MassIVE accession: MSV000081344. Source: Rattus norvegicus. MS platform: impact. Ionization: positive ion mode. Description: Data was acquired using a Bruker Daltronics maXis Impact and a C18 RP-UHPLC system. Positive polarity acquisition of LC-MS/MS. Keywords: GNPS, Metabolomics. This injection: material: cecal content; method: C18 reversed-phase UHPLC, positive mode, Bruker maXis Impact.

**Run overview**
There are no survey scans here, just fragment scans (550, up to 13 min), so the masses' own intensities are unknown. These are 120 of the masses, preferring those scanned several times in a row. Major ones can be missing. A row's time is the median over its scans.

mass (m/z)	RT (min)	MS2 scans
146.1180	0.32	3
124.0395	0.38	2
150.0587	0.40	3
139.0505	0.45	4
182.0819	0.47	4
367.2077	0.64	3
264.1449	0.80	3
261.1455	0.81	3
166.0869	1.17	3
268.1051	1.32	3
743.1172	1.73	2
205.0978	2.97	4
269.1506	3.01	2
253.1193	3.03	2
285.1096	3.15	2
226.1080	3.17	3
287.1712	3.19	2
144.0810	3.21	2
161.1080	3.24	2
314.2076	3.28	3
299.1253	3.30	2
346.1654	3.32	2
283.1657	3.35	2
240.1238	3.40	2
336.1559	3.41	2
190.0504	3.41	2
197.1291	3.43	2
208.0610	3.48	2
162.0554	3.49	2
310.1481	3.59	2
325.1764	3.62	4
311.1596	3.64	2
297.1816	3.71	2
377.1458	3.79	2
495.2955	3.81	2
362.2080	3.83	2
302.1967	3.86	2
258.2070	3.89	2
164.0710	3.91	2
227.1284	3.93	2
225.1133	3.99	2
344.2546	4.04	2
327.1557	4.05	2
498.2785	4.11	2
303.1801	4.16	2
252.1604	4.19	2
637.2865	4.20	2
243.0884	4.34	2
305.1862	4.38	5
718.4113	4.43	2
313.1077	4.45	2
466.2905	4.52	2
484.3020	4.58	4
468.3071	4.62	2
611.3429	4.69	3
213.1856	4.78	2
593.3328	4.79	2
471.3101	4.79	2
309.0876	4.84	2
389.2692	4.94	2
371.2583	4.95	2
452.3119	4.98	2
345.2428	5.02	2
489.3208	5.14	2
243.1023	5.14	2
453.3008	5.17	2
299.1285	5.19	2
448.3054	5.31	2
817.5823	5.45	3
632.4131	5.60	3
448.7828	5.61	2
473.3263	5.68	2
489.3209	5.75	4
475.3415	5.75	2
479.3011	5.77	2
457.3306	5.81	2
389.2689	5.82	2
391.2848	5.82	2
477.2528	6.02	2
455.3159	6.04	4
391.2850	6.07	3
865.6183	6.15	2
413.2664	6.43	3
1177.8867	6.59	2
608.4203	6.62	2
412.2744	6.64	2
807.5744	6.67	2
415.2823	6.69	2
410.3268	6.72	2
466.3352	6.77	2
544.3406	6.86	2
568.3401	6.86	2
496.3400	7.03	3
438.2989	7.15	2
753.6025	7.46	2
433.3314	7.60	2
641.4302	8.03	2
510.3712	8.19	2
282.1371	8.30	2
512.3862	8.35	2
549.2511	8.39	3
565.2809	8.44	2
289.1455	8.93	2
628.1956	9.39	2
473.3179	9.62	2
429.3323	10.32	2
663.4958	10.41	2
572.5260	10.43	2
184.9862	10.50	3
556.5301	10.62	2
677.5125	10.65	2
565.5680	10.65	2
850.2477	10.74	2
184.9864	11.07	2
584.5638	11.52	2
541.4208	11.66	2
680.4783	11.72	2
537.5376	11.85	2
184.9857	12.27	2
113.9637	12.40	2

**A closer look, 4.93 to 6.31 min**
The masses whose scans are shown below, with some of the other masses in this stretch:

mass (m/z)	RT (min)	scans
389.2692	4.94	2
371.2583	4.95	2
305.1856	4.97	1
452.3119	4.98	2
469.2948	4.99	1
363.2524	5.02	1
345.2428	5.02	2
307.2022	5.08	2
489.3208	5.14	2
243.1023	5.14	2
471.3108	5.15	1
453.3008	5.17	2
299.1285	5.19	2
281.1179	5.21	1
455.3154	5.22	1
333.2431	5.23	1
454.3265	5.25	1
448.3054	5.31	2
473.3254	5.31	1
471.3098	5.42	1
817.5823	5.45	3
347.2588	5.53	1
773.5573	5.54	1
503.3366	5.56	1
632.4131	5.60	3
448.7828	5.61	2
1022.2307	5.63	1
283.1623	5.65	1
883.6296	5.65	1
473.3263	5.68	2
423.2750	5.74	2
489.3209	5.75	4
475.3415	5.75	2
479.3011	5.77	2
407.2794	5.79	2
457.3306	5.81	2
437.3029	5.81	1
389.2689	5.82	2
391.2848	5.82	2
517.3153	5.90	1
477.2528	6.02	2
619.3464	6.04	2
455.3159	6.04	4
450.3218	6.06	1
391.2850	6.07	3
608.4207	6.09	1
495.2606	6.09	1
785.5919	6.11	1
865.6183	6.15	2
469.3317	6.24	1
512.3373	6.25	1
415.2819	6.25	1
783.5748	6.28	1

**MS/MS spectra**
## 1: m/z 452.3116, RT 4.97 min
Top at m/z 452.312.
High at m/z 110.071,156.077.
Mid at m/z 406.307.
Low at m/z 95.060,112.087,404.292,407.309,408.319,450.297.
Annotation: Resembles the [M+H]+ spectrum of FA 18:2 amide of histidine (m/z 418.3064); the precursor differs by +H2O2. That gives C24H41N3O5 ([M+H]+). The scaffold is a hypothesis.
Fragment ions: 95.060 C5H7N2+ | 110.071 C5H8N3+ | 112.087 C5H10N3+ | 156.077 C6H10N3O2+ | 406.307 C23H40N3O3+ loss of CH2O2 | 452.312 C24H42N3O5+ (precursor)

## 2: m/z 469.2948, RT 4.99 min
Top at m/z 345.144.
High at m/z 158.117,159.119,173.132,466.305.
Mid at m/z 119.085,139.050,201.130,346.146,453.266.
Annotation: Tentative composition C29H41O5+.

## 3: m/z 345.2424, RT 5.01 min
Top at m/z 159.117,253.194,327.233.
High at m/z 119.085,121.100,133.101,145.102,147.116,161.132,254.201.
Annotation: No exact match. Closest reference: 1beta,3alpha,7alpha-Trihydroxy-5beta-cholan-24-oic Acid, CC(CCC(=O)O)C1CCC2C3C(O)CC4CC(O)CC(O)C4(C)C3CCC12C ([M+H-2H2O]+ 373.2737), shifted by -28.0313 (-C2H4). Ion formula C22H33O3+. The link is tentative.
Fragment ions: 119.085 C9H11+ | 121.100 C9H13+ | 133.101 C10H13+ | 145.102 C11H13+ | 147.116 C11H15+ | 159.117 C12H15+ | 161.132 C12H17+ | 327.233 C22H31O2+ loss of H2O

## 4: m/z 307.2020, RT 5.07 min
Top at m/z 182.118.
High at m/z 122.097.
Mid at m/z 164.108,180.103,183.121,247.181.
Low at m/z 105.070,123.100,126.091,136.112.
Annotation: Tentative composition C17H27N2O3+.
Fragment ions: 122.097 C8H12N+ | 126.091 C7H12NO+ | 164.108 C10H14NO+ | 180.103 C10H14NO2+ | 182.118 C10H16NO2+ | 247.181 C15H23N2O+ loss of C2H4O2

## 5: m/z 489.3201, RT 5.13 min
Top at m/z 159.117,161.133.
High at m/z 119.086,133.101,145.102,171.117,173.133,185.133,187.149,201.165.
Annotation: Level 3: related to the [M+H]+ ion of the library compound, CC1CCC2(C(=O)O)CCC3(C)C(=CCC4C5(C)C(O)C(O)C(O)C(C)(C)C5CCC43C)C2C1(C)O, with -CH4 (-16.0313 Da). Likely C29H44O6, observed as [M+H]+. Treat the relationship as a lead only.
Fragment ions: 119.086 C9H11+ | 133.101 C10H13+ | 145.102 C11H13+ | 159.117 C12H15+ | 161.133 C12H17+ | 171.117 C13H15+ | 173.133 C13H17+ | 185.133 C14H17+ | 187.149 C14H19+ | 201.165 C15H21+

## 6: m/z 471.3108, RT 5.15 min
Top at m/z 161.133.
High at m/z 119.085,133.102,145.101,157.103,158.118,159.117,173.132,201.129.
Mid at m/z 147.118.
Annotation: Appears at about the same time as scan 5, and together they fit one molecule, C29H44O6, as [M+H]+ there and [M+H-H2O]+ here. So this ion is probably C29H43O5+.
Fragment ions: 119.085 C9H11+ | 133.102 C10H13+ | 145.101 C11H13+ | 147.118 C11H15+ | 159.117 C12H15+ | 161.133 C12H17+ | 173.132 C13H17+ | 201.129 C14H17O+

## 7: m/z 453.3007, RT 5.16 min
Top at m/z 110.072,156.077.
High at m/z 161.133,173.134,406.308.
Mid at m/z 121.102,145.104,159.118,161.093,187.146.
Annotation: Comes out with scan 5, and together they fit one molecule, C29H44O6, as [M+H]+ there and [M+H-2H2O]+ here. The ion is then C29H41O4+.

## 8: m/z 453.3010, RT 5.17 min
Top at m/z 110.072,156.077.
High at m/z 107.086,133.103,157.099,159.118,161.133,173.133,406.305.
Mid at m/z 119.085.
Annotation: Comes out with scan 5, and the two masses fit one molecule, C29H44O6, as [M+H]+ there and [M+H-2H2O]+ here. Going by this scan only: Small ions: 173.133 C13H17+, 161.133 C12H17+, 159.118 C12H15+, 156.077 C6H10N3O2+, 119.085 C9H11+, 107.086 C8H11+. Formula: undetermined. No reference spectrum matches.

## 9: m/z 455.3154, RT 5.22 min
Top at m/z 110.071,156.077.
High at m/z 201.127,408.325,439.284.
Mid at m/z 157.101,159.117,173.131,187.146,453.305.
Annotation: Small ions: 159.117 C12H15+, 157.101 C12H13+. Formula: undetermined. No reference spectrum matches.

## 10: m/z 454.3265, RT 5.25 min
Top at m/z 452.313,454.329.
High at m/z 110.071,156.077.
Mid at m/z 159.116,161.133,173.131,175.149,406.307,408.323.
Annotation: Precursor loses CH2O2 to 408.323. Formula candidates: C24H44N3O5+ 0.71. The first would be C24H43N3O5 as [M+H]+. If C24H44N3O5+: assigned product ions: 408.323 C23H42N3O3+, 406.307 C23H40N3O3+, 175.149 C13H19+, 161.133 C12H17+, 159.116 C12H15+, 156.077 C6H10N3O2+, 110.071 C5H8N3+. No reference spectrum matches.

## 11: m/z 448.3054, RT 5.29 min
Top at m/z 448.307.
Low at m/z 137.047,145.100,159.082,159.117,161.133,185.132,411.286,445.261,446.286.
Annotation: Tentative composition C26H42NO5+.
Fragment ions: 137.047 C7H7NO2+• | 159.082 C11H11O+ | 159.117 C12H15+ | 161.133 C12H17+ | 185.132 C14H17+ | 448.307 C26H42NO5+ (precursor)

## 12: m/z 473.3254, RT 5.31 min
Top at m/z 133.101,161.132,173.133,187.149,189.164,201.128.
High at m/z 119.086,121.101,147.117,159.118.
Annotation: Level 3: related to the [M+H]+ ion of Machaerogenin, CC1(CO)CC2C3=CCC4C5(C)CCC(O)C(C)(C)C5CCC4(C)C3(C)CCC23CC1OC3=O, with +O -CH2 (+1.9793 Da). So [M+H]+ of C29H44O5. The formula is firmer than the structure.
Fragment ions: 119.086 C9H11+ | 121.101 C9H13+ | 133.101 C10H13+ | 147.117 C11H15+ | 161.132 C12H17+ | 173.133 C13H17+ | 187.149 C14H19+ | 189.164 C14H21+ | 201.128 C14H17O+

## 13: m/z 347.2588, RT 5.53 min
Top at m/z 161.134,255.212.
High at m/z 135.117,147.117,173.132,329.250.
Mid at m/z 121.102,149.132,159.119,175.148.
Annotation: Composition C22H35O3+; not identified further. Likely class: Steroids and steroid derivatives.
Chance of each structure: CC1C(=O)OC2CC3C4CCC5CC(O)CCC5(C)C4CCC3(C)C21 as [M+H]+, p=13% | Dinordeoxycholic acid, CC(C(=O)O)C1CCC2C3CCC4CC(O)CCC4(C)C3CC(O)C12C as [M+H-H2O]+, p=6% | Bis-nor-chenodeoxycholic-acid, CC(C(=O)O)C1CCC2C3C(O)CC4CC(O)CCC4(C)C3CCC12C as [M+H-H2O]+, p=4% | none of these, p=77%
Fragment ions: 121.102 C9H13+ | 135.117 C10H15+ | 147.117 C11H15+ | 149.132 C11H17+ | 173.132 C13H17+ | 175.148 C13H19+ | 255.212 C19H27+ loss of C3H8O3

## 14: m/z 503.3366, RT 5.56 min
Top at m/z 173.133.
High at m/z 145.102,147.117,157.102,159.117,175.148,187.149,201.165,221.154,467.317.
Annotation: Formula C30H46O6, ion [M+H]+. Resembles ilexgeninA (CC1CCC2(C(=O)O)CCC3(C)C(=CCC4C5(C)CCC(O)C(C)(C(=O)O)C5CCC43C)C2C1(C)O) but not peak for peak; possibly an isomer. Belongs to Lipids and lipid-like molecules > Prenol lipids.
Fragment ions: 145.102 C11H13+ | 147.117 C11H15+ | 157.102 C12H13+ | 159.117 C12H15+ | 173.133 C13H17+ | 175.148 C13H19+ | 201.165 C15H21+ | 221.154 C14H21O2+ | 467.317 C30H43O4+ loss of 2 H2O

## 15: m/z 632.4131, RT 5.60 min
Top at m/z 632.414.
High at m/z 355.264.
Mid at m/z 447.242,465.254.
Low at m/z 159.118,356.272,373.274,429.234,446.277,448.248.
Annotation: Small ions: 159.118 C12H15+. Formula: undetermined. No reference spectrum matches.

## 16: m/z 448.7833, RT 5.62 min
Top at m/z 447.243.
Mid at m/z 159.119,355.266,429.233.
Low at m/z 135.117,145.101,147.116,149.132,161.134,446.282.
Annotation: Small ions: 149.132 C11H17+, 147.116 C11H15+, 145.101 C11H13+, 135.117 C10H15+. Formula: undetermined. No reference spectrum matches.

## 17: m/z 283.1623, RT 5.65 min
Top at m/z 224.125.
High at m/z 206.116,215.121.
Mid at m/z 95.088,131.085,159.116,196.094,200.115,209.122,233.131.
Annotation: Formula: undetermined. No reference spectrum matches.

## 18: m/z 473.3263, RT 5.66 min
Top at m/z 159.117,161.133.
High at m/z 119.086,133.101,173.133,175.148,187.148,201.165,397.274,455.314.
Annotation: Composition C29H45O5+; not identified further.
Fragment ions: 119.086 C9H11+ | 133.101 C10H13+ | 159.117 C12H15+ | 161.133 C12H17+ | 173.133 C13H17+ | 175.148 C13H19+ | 187.148 C14H19+ | 201.165 C15H21+ | 397.274 C26H37O3+ loss of C3H8O2 | 455.314 C29H43O4+ loss of H2O

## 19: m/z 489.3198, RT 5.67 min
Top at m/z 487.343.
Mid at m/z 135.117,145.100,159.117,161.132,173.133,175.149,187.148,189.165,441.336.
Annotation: Tentative composition C29H45O6+.
Fragment ions: 135.117 C10H15+ | 145.100 C11H13+ | 159.117 C12H15+ | 161.132 C12H17+ | 173.133 C13H17+ | 175.149 C13H19+ | 187.148 C14H19+

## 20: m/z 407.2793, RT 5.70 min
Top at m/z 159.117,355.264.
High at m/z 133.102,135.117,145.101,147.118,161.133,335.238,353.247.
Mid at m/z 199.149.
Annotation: Composition C24H39O5+; not identified further. Likely class: Steroids and steroid derivatives.
Fragment ions: 133.102 C10H13+ | 135.117 C10H15+ | 145.101 C11H13+ | 147.118 C11H15+ | 159.117 C12H15+ | 161.133 C12H17+ | 199.149 C15H19+ | 335.238 C24H31O+ | 353.247 C24H33O2+ loss of 3 H2O

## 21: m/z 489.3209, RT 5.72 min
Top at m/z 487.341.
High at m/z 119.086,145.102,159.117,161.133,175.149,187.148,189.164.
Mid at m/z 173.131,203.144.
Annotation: Tentative composition C29H45O6+.
Fragment ions: 119.086 C9H11+ | 145.102 C11H13+ | 159.117 C12H15+ | 161.133 C12H17+ | 187.148 C14H19+ | 189.164 C14H21+ | 203.144 C14H19O+

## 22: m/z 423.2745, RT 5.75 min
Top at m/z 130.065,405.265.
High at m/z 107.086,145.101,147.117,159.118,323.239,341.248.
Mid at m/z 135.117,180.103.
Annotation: Likely formula C24H38O6 ([M+H]+, ion C24H39O6+). This scan alone may not settle the call.
Fragment ions: 107.086 C8H11+ | 135.117 C10H15+ | 145.101 C11H13+ | 147.117 C11H15+ | 159.118 C12H15+ | 323.239 C23H31O+ | 341.248 C23H33O2+ | 405.265 C24H37O5+ loss of H2O

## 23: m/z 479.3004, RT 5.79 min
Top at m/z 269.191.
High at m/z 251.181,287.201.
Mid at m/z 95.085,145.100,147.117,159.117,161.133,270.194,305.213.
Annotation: Likely formula C27H42O7 ([M+H]+, ion C27H43O7+). Likely class: Steroids and steroid derivatives.
Fragment ions: 95.085 C7H11+ | 145.100 C11H13+ | 147.117 C11H15+ | 159.117 C12H15+ | 161.133 C12H17+ | 251.181 C19H23+ | 269.191 C19H25O+ | 287.201 C19H27O2+ | 305.213 C19H29O3+

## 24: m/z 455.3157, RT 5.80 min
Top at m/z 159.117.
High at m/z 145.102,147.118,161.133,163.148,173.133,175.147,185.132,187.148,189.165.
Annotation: Level 3: related to the [M+H-H2O]+ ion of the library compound, C=C(C)C1CCC2(C(=O)O)CCC3(C)C(CCC4C5(C)CCC(=O)C(C)(C)C5C(O)CC43C)C12, with +O -CH2 (+1.9793 Da). That gives C29H43O4+. The scaffold is a hypothesis.
Fragment ions: 145.102 C11H13+ | 147.118 C11H15+ | 159.117 C12H15+ | 161.133 C12H17+ | 163.148 C12H19+ | 173.133 C13H17+ | 175.147 C13H19+ | 185.132 C14H17+ | 187.148 C14H19+ | 189.165 C14H21+

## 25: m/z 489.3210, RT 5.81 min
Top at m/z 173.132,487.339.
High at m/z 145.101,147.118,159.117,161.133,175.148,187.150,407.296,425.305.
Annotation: Tentative composition C29H45O6+. This scan alone may not settle the call.
Fragment ions: 145.101 C11H13+ | 147.118 C11H15+ | 159.117 C12H15+ | 161.133 C12H17+ | 175.148 C13H19+ | 407.296 C28H39O2+ | 425.305 C28H41O3+ loss of CH2O2 + H2O

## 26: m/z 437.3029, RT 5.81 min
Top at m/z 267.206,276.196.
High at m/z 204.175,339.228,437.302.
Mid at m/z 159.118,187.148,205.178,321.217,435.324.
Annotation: Tentative composition C24H41N2O5+.
Fragment ions: 187.148 C14H19+ | 204.175 C14H22N+ | 267.206 C15H27N2O2+ | 276.196 C17H26NO2+ | 321.217 C18H29N2O3+ | 339.228 C18H31N2O4+ loss of C6H10O | 437.302 C24H41N2O5+ (precursor)

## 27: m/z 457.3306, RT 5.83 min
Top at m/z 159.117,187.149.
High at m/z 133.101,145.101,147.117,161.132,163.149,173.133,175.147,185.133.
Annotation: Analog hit: arjunic acid | CC1(C)CCC2(C(=O)O)CCC3(C)C(=CCC4C5(C)CC(O)C(O)C(C)(C)C5CCC43C)C2C1O | [M+H-H2O]+ | delta -14.0157 | -CH2. That gives C29H45O4+. The formula is firmer than the structure.
Fragment ions: 133.101 C10H13+ | 145.101 C11H13+ | 147.117 C11H15+ | 159.117 C12H15+ | 161.132 C12H17+ | 163.149 C12H19+ | 173.133 C13H17+ | 175.147 C13H19+ | 185.133 C14H17+ | 187.149 C14H19+

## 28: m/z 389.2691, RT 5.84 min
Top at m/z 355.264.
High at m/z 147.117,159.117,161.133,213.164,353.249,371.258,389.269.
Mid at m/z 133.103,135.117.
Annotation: Composition C24H37O4+; not identified further. Likely class: Steroids and steroid derivatives.
Fragment ions: 135.117 C10H15+ | 147.117 C11H15+ | 159.117 C12H15+ | 161.133 C12H17+ | 213.164 C16H21+ | 353.249 C24H33O2+ loss of 2 H2O | 371.258 C24H35O3+ loss of H2O | 389.269 C24H37O4+ (precursor)

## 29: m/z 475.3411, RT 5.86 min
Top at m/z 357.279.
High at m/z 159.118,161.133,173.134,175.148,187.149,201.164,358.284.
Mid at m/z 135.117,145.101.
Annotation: Likely formula C29H46O5 ([M+H]+, ion C29H47O5+).
Fragment ions: 135.117 C10H15+ | 145.101 C11H13+ | 159.118 C12H15+ | 161.133 C12H17+ | 173.134 C13H17+ | 175.148 C13H19+ | 187.149 C14H19+ | 201.164 C15H21+ | 357.279 C24H37O2+

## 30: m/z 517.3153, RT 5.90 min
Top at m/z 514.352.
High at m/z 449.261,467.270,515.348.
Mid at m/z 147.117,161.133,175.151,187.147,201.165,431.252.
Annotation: Small ions: 161.133 C12H17+, 147.117 C11H15+. Formula: undetermined. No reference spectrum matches.

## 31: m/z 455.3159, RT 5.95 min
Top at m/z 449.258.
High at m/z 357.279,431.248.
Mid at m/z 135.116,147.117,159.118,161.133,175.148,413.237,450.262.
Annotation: Composition C29H43O4+; not identified further. This scan alone may not settle the call.

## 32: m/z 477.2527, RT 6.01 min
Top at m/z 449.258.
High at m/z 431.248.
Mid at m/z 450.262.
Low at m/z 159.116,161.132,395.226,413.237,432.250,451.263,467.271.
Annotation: Precursor loses CO to 449.258, CH2O2 to 431.248. Formula: undetermined. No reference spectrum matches.

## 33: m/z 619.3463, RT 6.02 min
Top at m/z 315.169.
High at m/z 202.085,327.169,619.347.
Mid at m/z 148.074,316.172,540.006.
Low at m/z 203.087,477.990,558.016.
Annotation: Likely Stercobilinogen, CCC1C(=O)NC(Cc2[nH]c(Cc3[nH]c(CC4NC(=O)C(C)C4CC)c(C)c3CCC(=O)O)c(CCC(=O)O)c2C)C1C (C33H48N4O6, [M+Na]+).
Chance of each structure for C33H48N4O6 [M+Na]+: Stercobilinogen, CCC1C(=O)NC(Cc2[nH]c(Cc3[nH]c(CC4NC(=O)C(C)C4CC)c(C)c3CCC(=O)O)c(CCC(=O)O)c2C)C1C, p=71% | none of these, p=29%
Fragment ions: 148.074 C7H11NNaO+ | 202.085 C10H13NNaO2+ | 315.169 C16H24N2NaO3+ | 619.347 C33H48N4NaO6+ (precursor)

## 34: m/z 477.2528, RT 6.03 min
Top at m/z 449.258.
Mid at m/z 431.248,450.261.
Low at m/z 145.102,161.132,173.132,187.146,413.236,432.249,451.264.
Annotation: Precursor loses CO to 449.258, CH2O2 to 431.248. Formula: undetermined. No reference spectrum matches.

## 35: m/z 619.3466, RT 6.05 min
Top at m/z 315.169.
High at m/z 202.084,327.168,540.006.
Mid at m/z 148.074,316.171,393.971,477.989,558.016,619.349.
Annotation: Likely Stercobilinogen, CCC1C(=O)NC(Cc2[nH]c(Cc3[nH]c(CC4NC(=O)C(C)C4CC)c(C)c3CCC(=O)O)c(CCC(=O)O)c2C)C1C (C33H48N4O6, [M+Na]+).
Chance of each structure for C33H48N4O6 [M+Na]+: Stercobilinogen, CCC1C(=O)NC(Cc2[nH]c(Cc3[nH]c(CC4NC(=O)C(C)C4CC)c(C)c3CCC(=O)O)c(CCC(=O)O)c2C)C1C, p=71% | none of these, p=29%
Fragment ions: 202.084 C10H13NNaO2+ | 619.349 C33H48N4NaO6+ (precursor)

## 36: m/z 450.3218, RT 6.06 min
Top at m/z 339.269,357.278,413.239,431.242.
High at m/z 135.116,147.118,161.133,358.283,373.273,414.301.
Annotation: Composition C26H44NO5+; not identified further. Likely class: Steroids and steroid derivatives.
Fragment ions: 147.118 C11H15+ | 161.133 C12H17+ | 339.269 C24H35O+ | 357.278 C24H37O2+ loss of C2H7NO3 | 373.273 C24H37O3+ loss of C2H7NO2 | 414.301 C26H40NO3+ loss of 2 H2O

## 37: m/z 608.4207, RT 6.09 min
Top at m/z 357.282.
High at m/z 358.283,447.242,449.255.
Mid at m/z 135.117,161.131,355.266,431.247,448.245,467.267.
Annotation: Small ions: 135.117 C10H15+. Formula: undetermined. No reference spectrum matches.

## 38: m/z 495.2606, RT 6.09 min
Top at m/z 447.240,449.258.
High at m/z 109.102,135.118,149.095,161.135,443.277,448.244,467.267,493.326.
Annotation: Tentative composition C26H39O9+.

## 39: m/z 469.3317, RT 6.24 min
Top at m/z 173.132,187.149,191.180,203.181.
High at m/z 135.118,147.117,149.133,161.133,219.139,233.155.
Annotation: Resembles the [M+H-H2O]+ spectrum of 3-O-acetyl-11-hydroxy-beta-boswellic acid (CC(=O)OC1CCC2(C)C(CCC3(C)C2C(O)C=C2C4C(C)C(C)CCC4(C)CCC23C)C1(C)C(=O)O, m/z 497.3625); the precursor differs by -C2H4. Ion formula C30H45O4+. The link is tentative.
Fragment ions: 135.118 C10H15+ | 147.117 C11H15+ | 149.133 C11H17+ | 161.133 C12H17+ | 173.132 C13H17+ | 187.149 C14H19+ | 191.180 C14H23+ | 203.181 C15H23+ | 219.139 C14H19O2+

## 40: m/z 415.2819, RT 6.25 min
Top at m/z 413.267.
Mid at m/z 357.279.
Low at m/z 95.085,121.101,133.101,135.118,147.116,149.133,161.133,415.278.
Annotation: Composition C24H40NaO4+; not identified further.

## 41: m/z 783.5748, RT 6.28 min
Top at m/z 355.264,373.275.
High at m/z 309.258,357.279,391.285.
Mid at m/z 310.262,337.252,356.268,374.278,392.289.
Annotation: Tentative composition C48H79O8+. This scan alone may not settle the call.
Fragment ions: 309.258 C23H33+ | 337.252 C24H33O+ | 355.264 C24H35O2+ | 357.279 C24H37O2+ | 373.275 C24H37O3+ | 391.285 C24H39O4+

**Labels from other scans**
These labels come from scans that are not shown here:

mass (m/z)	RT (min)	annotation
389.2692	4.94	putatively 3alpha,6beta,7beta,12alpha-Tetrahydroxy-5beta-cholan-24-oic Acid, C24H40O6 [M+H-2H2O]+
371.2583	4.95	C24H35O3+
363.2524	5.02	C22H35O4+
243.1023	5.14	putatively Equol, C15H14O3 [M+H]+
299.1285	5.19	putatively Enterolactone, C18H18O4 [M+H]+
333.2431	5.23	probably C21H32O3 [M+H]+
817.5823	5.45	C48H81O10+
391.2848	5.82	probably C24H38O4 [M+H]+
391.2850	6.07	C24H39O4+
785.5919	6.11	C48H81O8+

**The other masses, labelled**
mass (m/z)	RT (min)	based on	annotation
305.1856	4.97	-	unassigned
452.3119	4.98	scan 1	probably C24H41N3O5 [M+H]+
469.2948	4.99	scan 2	tentatively C29H41O5+
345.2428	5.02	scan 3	C22H33O3+
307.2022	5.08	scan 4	tentatively C17H27N2O3+
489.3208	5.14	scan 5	probably C29H44O6 [M+H]+
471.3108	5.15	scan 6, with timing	probably [M+H-H2O]+ of the molecule that gives 489.3208 (C29H44O6)
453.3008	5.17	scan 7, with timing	probably [M+H-2H2O]+ of the molecule that gives 489.3208 (C29H44O6)
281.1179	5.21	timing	probably [M+H-H2O]+ of the molecule that gives 299.1285 (putatively Enterolactone)
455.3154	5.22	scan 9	unassigned
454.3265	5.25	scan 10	unassigned
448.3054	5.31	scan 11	tentatively C26H42NO5+
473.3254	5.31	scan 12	probably C29H44O5 [M+H]+
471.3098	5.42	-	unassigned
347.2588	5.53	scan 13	C22H35O3+
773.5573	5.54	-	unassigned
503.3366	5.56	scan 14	tentatively ilexgeninA or an isomer, C30H46O6 [M+H]+
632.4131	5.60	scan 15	unassigned
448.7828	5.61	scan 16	unassigned
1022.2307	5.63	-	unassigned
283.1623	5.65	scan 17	unassigned
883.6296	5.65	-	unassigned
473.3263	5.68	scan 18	C29H45O5+
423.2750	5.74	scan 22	probably C24H38O6 [M+H]+
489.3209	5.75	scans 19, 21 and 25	tentatively C29H45O6+
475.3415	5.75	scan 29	probably C29H46O5 [M+H]+
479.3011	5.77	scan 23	probably C27H42O7 [M+H]+
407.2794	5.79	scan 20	C24H39O5+
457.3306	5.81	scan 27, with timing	probably [M+H-H2O]+ of the molecule that gives 475.3415 (C29H46O5)
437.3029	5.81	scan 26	tentatively C24H41N2O5+
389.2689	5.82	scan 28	C24H37O4+
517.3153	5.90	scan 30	unassigned
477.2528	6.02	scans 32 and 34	unassigned
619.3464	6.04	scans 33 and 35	likely Stercobilinogen, C33H48N4O6 [M+Na]+
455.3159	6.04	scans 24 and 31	C29H43O4+
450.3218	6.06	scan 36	C26H44NO5+
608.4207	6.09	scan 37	unassigned
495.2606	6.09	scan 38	tentatively C26H39O9+
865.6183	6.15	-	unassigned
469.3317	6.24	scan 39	C30H45O4+
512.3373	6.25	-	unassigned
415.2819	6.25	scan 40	probably C24H40NaO4+
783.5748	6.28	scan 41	tentatively C48H79O8+

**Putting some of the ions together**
- At 5.14 min, 3 masses probably come from one molecule, C29H44O6: 489.3208 [M+H]+, 471.3108 [M+H-H2O]+ and 453.3008 [M+H-2H2O]+.
- At 5.19 min, 2 masses probably come from one molecule, putatively Enterolactone (C18H18O4): 299.1285 [M+H]+ and 281.1179 [M+H-H2O]+.
- At 5.75 min, 2 masses probably come from one molecule, C29H46O5: 475.3415 [M+H]+ and 457.3306 [M+H-H2O]+.